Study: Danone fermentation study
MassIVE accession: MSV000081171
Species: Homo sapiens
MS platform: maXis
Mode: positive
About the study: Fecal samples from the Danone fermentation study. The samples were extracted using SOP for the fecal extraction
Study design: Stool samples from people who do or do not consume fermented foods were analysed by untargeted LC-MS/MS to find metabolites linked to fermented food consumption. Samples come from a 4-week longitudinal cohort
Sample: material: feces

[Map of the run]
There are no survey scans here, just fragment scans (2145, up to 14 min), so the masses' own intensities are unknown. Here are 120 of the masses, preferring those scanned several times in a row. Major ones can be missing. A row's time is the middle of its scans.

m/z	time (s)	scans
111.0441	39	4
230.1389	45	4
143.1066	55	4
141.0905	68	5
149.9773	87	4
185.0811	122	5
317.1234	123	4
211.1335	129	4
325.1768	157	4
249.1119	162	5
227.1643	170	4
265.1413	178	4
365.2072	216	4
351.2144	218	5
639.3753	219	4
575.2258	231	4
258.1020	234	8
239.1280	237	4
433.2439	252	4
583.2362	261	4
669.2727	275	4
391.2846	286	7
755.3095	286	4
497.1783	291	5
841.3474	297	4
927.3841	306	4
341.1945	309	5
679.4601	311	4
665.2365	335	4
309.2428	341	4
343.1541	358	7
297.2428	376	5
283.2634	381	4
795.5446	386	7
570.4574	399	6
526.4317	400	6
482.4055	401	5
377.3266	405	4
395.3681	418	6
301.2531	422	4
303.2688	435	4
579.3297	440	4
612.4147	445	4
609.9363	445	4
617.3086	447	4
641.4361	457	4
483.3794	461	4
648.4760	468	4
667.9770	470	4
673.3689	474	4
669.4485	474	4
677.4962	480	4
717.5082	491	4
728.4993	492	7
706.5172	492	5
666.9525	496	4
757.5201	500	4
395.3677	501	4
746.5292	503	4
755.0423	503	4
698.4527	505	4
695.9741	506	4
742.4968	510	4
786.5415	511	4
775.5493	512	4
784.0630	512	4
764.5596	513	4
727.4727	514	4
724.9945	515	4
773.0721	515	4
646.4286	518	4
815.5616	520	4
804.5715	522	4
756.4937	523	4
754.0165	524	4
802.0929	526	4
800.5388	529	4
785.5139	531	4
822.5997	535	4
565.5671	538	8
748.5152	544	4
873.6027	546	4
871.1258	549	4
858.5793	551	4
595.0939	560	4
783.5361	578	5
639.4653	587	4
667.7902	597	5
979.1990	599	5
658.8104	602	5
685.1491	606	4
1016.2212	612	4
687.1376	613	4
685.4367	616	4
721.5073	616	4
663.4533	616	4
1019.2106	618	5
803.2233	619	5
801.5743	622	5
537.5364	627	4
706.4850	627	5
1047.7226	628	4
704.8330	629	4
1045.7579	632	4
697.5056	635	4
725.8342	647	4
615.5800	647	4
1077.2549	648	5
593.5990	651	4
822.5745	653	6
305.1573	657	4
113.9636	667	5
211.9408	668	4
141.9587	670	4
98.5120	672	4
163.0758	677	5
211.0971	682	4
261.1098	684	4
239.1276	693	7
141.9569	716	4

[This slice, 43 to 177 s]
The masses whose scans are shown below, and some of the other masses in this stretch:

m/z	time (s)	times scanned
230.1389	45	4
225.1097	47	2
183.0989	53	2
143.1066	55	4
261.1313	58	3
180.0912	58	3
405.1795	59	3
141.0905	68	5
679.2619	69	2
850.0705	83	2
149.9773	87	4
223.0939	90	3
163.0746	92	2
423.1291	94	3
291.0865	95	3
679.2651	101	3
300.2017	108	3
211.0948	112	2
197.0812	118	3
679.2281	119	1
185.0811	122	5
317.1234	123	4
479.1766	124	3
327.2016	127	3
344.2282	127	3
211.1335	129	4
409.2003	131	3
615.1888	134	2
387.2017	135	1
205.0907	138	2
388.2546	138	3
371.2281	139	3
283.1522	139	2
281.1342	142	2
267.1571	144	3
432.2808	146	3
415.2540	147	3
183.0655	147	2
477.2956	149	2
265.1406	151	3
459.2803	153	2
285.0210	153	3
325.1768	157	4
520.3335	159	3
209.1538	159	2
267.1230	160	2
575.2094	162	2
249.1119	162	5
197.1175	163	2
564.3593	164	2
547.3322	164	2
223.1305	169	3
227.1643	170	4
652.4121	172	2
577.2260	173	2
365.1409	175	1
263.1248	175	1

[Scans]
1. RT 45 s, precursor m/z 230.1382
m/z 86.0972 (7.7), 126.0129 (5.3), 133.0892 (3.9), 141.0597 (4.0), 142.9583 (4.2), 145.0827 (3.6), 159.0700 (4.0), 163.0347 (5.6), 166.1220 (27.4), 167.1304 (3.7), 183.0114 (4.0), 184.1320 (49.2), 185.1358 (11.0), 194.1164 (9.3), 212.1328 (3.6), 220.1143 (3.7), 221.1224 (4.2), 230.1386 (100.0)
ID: Likely formula C11H19NO4 ([M+H]+, ion C11H20NO4+). Likely class: Carboxylic acids and derivatives.
Peaks:
  86.0972 = C5H12N+
  166.1220 = C10H16NO+
  184.1320 = C10H18NO2+
  194.1164 = C11H16NO2+
  230.1386 = C11H20NO4+ (precursor)

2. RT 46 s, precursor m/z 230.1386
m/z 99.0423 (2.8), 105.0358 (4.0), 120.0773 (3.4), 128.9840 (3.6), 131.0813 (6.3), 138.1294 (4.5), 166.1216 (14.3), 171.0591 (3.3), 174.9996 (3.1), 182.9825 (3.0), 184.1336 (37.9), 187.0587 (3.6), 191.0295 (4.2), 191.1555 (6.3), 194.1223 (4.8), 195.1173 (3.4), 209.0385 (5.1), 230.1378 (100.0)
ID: Composition C11H20NO4+; not identified further. Likely class: Carboxylic acids and derivatives.
Structure candidates for C11H19NO4 [M+H]+, most likely first:
  13% 4-butan-2-yl-3-(carboxymethyl)pyrrolidine-2-carboxylic acid, CCC(C)C1CNC(C(=O)O)C1CC(=O)O
  87% not listed
Peaks:
  166.1216 = C10H16NO+
  184.1336 = C10H18NO2+
  230.1378 = C11H20NO4+ (precursor)

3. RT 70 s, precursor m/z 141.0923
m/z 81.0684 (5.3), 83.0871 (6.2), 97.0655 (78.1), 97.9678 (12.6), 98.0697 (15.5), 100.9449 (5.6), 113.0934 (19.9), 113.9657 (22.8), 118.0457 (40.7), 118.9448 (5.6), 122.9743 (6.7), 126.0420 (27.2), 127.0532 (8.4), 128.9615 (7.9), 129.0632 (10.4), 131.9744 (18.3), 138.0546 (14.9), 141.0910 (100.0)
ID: Fragments with one fitting formula: 97.0655 C6H9O+. No formula scored well. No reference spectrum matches.

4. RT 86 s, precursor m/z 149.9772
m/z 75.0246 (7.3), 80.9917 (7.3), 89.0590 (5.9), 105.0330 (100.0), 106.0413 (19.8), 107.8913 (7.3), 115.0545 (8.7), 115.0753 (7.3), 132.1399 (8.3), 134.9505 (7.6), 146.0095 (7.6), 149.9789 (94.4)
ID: Ion formula probably C4H5ClNOS+.

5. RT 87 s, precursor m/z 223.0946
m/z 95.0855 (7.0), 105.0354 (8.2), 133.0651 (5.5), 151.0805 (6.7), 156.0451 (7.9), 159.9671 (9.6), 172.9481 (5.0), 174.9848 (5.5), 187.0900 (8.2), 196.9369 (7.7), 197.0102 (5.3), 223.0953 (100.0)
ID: Ion formula probably C10H16NaO4+. A better scan would help confirm this.

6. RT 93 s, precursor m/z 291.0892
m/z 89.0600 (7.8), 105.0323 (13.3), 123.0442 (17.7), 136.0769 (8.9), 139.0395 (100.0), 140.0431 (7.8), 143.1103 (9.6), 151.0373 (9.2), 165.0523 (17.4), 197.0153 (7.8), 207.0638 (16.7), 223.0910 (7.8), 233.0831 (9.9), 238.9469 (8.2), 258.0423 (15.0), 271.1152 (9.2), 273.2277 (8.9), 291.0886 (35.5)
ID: Fragments with one fitting formula: 139.0395 C7H7O3+, 123.0442 C7H7O2+, 89.0600 C4H9O2+. No formula scored well. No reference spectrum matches.

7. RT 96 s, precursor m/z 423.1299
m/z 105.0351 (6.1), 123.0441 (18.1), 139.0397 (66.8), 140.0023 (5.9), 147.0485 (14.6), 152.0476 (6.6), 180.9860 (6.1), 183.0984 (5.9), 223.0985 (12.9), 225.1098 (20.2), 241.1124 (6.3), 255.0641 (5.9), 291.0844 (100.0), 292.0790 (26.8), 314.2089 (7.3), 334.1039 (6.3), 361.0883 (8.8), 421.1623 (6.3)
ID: Tentatively Oc1ccc(C2Oc3cc(OC4OCC(O)C(O)C4O)cc(O)c3CC2O)cc1O or a related isomer (C20H22O10, [M+H]+). Likely class: Flavonoids.
Structure candidates for C20H22O10 [M+H]+, most likely first:
  22% Oc1ccc(C2Oc3cc(OC4OCC(O)C(O)C4O)cc(O)c3CC2O)cc1O
  10% OCC1OC(Oc2cc(O)c3c(c2)OC(c2ccc(O)c(O)c2)C(O)C3)C(O)C1O
  4% OCC1OC(OC2Cc3c(O)cc(O)cc3OC2c2ccc(O)c(O)c2)C(O)C1O
  64% not listed
Peaks:
  123.0441 = C7H7O2+
  139.0397 = C7H7O3+
  255.0641 = C15H11O4+
  291.0844 = C15H15O6+
  292.0790 = C11H16O9+•

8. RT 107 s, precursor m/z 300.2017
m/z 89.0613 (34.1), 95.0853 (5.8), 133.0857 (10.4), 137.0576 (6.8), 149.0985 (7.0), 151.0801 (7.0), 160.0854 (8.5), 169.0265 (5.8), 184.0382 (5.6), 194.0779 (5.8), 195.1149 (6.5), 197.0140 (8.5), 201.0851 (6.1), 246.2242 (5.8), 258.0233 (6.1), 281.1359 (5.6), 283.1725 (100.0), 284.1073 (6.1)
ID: Ion formula probably C12H30NO7+. A better scan would help confirm this.

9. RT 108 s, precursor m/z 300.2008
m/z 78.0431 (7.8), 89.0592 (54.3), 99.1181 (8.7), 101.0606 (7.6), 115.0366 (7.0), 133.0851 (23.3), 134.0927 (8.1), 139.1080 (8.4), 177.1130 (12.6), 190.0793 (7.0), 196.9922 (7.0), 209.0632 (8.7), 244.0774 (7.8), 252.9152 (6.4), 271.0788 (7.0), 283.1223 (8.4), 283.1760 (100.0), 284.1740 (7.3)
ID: Tentatively Hexaethylene glycol, OCCOCCOCCOCCOCCOCCO (C12H26O7, [M+NH4]+). A better scan would help confirm this.
Structure candidates for C12H26O7 [M+NH4]+, most likely first:
  54% Hexaethylene glycol, OCCOCCOCCOCCOCCOCCO
  46% not listed
Peaks:
  89.0592 = C4H9O2+
  133.0851 = C6H13O3+
  283.1760 = C12H27O7+

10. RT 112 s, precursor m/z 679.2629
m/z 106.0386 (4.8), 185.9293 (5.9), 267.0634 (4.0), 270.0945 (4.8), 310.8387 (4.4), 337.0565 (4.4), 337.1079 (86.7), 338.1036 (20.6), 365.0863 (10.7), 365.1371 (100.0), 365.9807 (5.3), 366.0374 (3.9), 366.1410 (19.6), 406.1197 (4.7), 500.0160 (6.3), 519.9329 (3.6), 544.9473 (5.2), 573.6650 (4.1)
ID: Tentative formulas, best first: C37H40N2NaO9+, score 0.09. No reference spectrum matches.

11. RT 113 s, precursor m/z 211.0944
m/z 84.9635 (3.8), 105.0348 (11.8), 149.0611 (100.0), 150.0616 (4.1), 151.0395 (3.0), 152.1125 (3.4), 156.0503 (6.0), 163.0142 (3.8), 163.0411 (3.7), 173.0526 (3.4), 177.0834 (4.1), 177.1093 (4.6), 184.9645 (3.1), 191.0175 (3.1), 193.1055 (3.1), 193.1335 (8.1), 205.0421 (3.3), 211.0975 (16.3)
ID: Ion formula probably C9H16NaO4+. A better scan would help confirm this.

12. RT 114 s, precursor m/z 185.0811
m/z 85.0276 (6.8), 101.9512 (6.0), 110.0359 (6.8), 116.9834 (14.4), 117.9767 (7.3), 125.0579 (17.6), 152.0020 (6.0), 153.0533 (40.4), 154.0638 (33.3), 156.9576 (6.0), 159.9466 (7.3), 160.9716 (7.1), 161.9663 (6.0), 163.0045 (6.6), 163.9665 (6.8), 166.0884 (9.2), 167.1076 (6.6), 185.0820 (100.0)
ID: Likely formula C9H12O4 ([M+H]+, ion C9H13O4+).

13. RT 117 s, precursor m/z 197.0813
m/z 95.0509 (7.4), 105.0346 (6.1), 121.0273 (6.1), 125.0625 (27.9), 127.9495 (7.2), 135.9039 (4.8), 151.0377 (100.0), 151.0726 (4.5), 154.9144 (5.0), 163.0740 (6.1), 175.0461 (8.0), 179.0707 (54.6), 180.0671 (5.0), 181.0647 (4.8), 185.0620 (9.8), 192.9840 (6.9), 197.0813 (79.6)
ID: Composition C10H13O4+; not identified further. A better scan would help confirm this.

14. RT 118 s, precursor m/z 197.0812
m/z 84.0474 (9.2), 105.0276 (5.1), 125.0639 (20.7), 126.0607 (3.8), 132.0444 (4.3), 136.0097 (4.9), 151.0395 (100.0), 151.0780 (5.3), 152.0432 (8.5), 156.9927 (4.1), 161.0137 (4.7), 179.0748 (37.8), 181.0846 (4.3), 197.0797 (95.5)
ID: Likely formula C10H12O4 ([M+H]+, ion C10H13O4+). A better scan would help confirm this.
Structure candidates for C10H12O4 [M+H]+, most likely first:
  28% beta-Hydroxypropiovanillone, COc1cc(C(=O)CCO)ccc1O
  6% Ethyl vanillate, CCOC(=O)c1ccc(O)c(OC)c1
  66% not listed
Peaks:
  151.0395 = C8H7O3+
  197.0797 = C10H13O4+ (precursor)

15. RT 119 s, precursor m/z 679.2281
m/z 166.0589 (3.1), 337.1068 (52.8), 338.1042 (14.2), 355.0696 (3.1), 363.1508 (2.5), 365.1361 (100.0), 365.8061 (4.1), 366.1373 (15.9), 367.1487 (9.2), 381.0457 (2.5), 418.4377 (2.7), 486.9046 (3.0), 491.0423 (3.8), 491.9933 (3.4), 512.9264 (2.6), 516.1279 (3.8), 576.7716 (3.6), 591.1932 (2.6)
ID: Tentative formulas, best first: C38H35N2O10+, score 0.08. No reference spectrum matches.

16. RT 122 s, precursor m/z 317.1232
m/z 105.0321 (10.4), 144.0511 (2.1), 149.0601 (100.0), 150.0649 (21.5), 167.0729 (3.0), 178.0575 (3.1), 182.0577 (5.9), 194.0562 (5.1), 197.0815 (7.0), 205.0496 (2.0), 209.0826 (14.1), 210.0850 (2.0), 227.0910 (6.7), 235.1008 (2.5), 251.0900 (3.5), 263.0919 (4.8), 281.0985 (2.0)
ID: Ion formula probably C14H21O8+. Possibly formed in the source.
Peaks:
  149.0601 = C9H9O2+
  197.0815 = C10H13O4+
  227.0910 = C11H15O5+
  263.0919 = C14H15O5+

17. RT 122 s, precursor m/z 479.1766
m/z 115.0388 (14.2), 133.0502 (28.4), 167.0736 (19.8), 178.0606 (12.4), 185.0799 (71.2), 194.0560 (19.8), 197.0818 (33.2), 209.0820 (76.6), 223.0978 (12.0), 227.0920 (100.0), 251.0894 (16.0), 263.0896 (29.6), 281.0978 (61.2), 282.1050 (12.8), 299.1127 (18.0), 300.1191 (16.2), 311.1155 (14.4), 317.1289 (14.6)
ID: [M+H]+ of C20H30O13; probably Kelampayoside A, COc1cc(OC2OC(COC3OCC(O)(CO)C3O)C(O)C(O)C2O)cc(OC)c1OC or a near isomer. Likely class: Organooxygen compounds.
Structure candidates for C20H30O13 [M+H]+, most likely first:
  24% Kelampayoside A, COc1cc(OC2OC(COC3OCC(O)(CO)C3O)C(O)C(O)C2O)cc(OC)c1OC
  3% COc1cc(OC2OC(COC3OCC(O)C(O)C3O)C(O)C(O)C2O)cc(OC)c1OC
  73% not listed
Peaks:
  115.0388 = C5H7O3+
  133.0502 = C5H9O4+
  185.0799 = C9H13O4+
  194.0560 = C10H10O4+•
  227.0920 = C11H15O5+
  263.0896 = C14H15O5+
  299.1127 = C14H19O7+
  300.1191 = C14H20O7+•

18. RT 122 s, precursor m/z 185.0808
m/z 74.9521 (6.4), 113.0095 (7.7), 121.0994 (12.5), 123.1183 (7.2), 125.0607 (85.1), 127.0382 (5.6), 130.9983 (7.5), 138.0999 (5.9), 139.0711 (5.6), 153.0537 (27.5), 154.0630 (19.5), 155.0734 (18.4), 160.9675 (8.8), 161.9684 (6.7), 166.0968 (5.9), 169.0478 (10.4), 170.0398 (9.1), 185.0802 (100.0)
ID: Composition C9H13O4+; not identified further. Possibly formed in the source.

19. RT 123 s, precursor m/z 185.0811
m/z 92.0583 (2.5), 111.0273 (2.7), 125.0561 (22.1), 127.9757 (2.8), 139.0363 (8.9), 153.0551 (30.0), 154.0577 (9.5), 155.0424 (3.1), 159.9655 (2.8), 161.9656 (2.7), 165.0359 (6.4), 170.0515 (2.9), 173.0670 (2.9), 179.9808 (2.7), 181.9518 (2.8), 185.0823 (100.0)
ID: Precursor loses CH4O to 153.0551. Fragments with one fitting formula: 153.0551 C8H9O3+. No formula scored well. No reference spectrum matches.

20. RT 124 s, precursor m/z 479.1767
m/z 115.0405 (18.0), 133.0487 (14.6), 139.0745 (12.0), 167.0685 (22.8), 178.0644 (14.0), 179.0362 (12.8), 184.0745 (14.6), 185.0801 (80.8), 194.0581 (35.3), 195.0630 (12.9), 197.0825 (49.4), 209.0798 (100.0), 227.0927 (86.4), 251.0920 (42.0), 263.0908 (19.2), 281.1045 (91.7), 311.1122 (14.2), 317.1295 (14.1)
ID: [M+H]+ of C20H30O13; probably Kelampayoside A, COc1cc(OC2OC(COC3OCC(O)(CO)C3O)C(O)C(O)C2O)cc(OC)c1OC or a near isomer.

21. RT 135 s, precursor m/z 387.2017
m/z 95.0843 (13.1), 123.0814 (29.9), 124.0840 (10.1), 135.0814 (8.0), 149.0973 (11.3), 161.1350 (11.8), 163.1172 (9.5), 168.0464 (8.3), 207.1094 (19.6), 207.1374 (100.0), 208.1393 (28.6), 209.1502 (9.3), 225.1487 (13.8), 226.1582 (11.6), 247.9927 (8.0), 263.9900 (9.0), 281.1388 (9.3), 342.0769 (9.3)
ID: Composition C19H31O8+; not identified further.

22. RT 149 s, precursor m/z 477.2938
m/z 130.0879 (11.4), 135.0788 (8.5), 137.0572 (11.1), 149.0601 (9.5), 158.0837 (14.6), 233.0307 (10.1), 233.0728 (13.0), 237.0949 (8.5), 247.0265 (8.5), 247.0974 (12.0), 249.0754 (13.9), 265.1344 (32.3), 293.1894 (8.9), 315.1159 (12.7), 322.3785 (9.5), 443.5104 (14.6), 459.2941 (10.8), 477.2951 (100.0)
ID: Ion formula probably C26H41N2O6+. A better scan would help confirm this.

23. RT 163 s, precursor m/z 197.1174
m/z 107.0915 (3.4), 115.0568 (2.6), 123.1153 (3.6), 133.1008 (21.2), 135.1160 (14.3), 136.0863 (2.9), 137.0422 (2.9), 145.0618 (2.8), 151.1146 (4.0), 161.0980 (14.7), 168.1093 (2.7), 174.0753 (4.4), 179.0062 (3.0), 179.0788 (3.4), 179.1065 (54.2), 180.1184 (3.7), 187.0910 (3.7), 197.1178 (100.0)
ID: [M+H]+ of C11H16O3, probably Loliolide, CC1(C)CC(O)CC2(C)OC(=O)C=C12. Likely class: Benzofurans. A better scan would help confirm this.
Structure candidates for C11H16O3 [M+H]+, most likely first:
  79% Loliolide, CC1(C)CC(O)CC2(C)OC(=O)C=C12
  21% not listed
Peaks:
  133.1008 = C10H13+
  135.1160 = C10H15+
  179.1065 = C11H15O2+
  197.1178 = C11H17O3+ (precursor)

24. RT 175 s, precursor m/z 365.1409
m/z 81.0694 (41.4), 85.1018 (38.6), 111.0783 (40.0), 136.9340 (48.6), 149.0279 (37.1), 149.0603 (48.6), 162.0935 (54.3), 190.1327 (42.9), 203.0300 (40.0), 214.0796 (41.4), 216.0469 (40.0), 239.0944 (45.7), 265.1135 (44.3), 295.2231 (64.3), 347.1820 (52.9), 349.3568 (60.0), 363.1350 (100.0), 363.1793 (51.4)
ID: Fragments with one fitting formula: 85.1018 C6H13+, 81.0694 C6H9+. No formula scored well. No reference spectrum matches.

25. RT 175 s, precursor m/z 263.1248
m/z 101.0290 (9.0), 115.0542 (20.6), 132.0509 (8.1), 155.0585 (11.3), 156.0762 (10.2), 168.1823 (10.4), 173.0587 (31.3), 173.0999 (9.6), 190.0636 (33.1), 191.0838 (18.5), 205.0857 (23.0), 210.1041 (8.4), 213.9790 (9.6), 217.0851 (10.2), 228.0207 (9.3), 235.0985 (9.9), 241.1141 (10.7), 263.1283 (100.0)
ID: Fragments with one fitting formula: 156.0762 C6H10N3O2+. No formula scored well. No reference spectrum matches.

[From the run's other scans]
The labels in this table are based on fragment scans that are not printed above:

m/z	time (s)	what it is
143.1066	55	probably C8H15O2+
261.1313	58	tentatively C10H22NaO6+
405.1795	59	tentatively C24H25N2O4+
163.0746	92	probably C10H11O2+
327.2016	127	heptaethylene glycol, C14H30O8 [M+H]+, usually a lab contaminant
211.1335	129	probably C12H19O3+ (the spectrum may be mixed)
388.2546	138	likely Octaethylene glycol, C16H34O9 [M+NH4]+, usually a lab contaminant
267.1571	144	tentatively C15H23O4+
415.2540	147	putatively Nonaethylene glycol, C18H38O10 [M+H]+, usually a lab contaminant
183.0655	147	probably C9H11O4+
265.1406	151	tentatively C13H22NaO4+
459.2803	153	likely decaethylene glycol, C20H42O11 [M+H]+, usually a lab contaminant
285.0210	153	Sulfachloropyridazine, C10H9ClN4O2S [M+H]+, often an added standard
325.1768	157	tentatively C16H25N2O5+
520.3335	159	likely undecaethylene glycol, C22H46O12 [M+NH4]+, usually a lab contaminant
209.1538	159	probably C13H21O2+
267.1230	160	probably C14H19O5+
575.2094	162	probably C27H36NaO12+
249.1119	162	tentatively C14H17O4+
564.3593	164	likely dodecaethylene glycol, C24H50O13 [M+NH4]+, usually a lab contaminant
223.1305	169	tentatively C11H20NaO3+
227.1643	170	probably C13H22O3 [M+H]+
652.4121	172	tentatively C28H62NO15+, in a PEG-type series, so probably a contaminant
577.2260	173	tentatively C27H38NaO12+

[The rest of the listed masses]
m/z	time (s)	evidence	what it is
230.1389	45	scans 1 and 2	probably C11H19NO4 [M+H]+
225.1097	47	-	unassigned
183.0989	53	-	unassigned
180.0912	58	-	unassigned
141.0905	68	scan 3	unassigned
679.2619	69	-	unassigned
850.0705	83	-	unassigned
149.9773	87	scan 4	tentatively C4H5ClNOS+
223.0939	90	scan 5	tentatively C10H16NaO4+
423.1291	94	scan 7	tentatively Oc1ccc(C2Oc3cc(OC4OCC(O)C(O)C4O)cc(O)c3CC2O)cc1O or an isomer, C20H22O10 [M+H]+
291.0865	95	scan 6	unassigned
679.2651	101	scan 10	unassigned
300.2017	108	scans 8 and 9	tentatively Hexaethylene glycol, C12H26O7 [M+NH4]+, usually a lab contaminant
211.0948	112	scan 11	tentatively C9H16NaO4+
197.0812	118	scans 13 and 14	probably C10H12O4 [M+H]+
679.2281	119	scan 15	unassigned
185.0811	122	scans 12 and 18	probably C9H12O4 [M+H]+
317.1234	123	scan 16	tentatively C14H21O8+
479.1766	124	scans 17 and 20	likely Kelampayoside A or an isomer, C20H30O13 [M+H]+
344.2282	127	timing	probably [M+NH4]+ of the molecule that gives 327.2016 (heptaethylene glycol), usually a lab contaminant
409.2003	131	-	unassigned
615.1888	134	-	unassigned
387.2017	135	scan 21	probably C19H31O8+
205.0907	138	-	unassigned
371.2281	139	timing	probably [M+H]+ of the molecule that gives 388.2546 (likely Octaethylene glycol), usually a lab contaminant
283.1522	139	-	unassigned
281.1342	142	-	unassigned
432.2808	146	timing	probably [M+NH4]+ of the molecule that gives 415.2540 (putatively Nonaethylene glycol), usually a lab contaminant
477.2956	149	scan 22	tentatively C26H41N2O6+
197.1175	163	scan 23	likely Loliolide, C11H16O3 [M+H]+
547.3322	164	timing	probably [M+H]+ of the molecule that gives 564.3593 (likely dodecaethylene glycol), usually a lab contaminant
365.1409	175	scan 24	unassigned
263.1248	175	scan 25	unassigned

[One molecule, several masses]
- At 127 s, 2 masses probably come from one molecule, heptaethylene glycol (C14H30O8), usually a lab contaminant: 327.2016 [M+H]+ and 344.2282 [M+NH4]+.
- At 138 s, 2 masses probably come from one molecule, likely Octaethylene glycol (C16H34O9), usually a lab contaminant: 388.2546 [M+NH4]+ and 371.2281 [M+H]+.
- At 147 s, 2 masses probably come from one molecule, putatively Nonaethylene glycol (C18H38O10), usually a lab contaminant: 415.2540 [M+H]+ and 432.2808 [M+NH4]+.
- At 164 s, 2 masses probably come from one molecule, likely dodecaethylene glycol (C24H50O13), usually a lab contaminant: 564.3593 [M+NH4]+ and 547.3322 [M+H]+.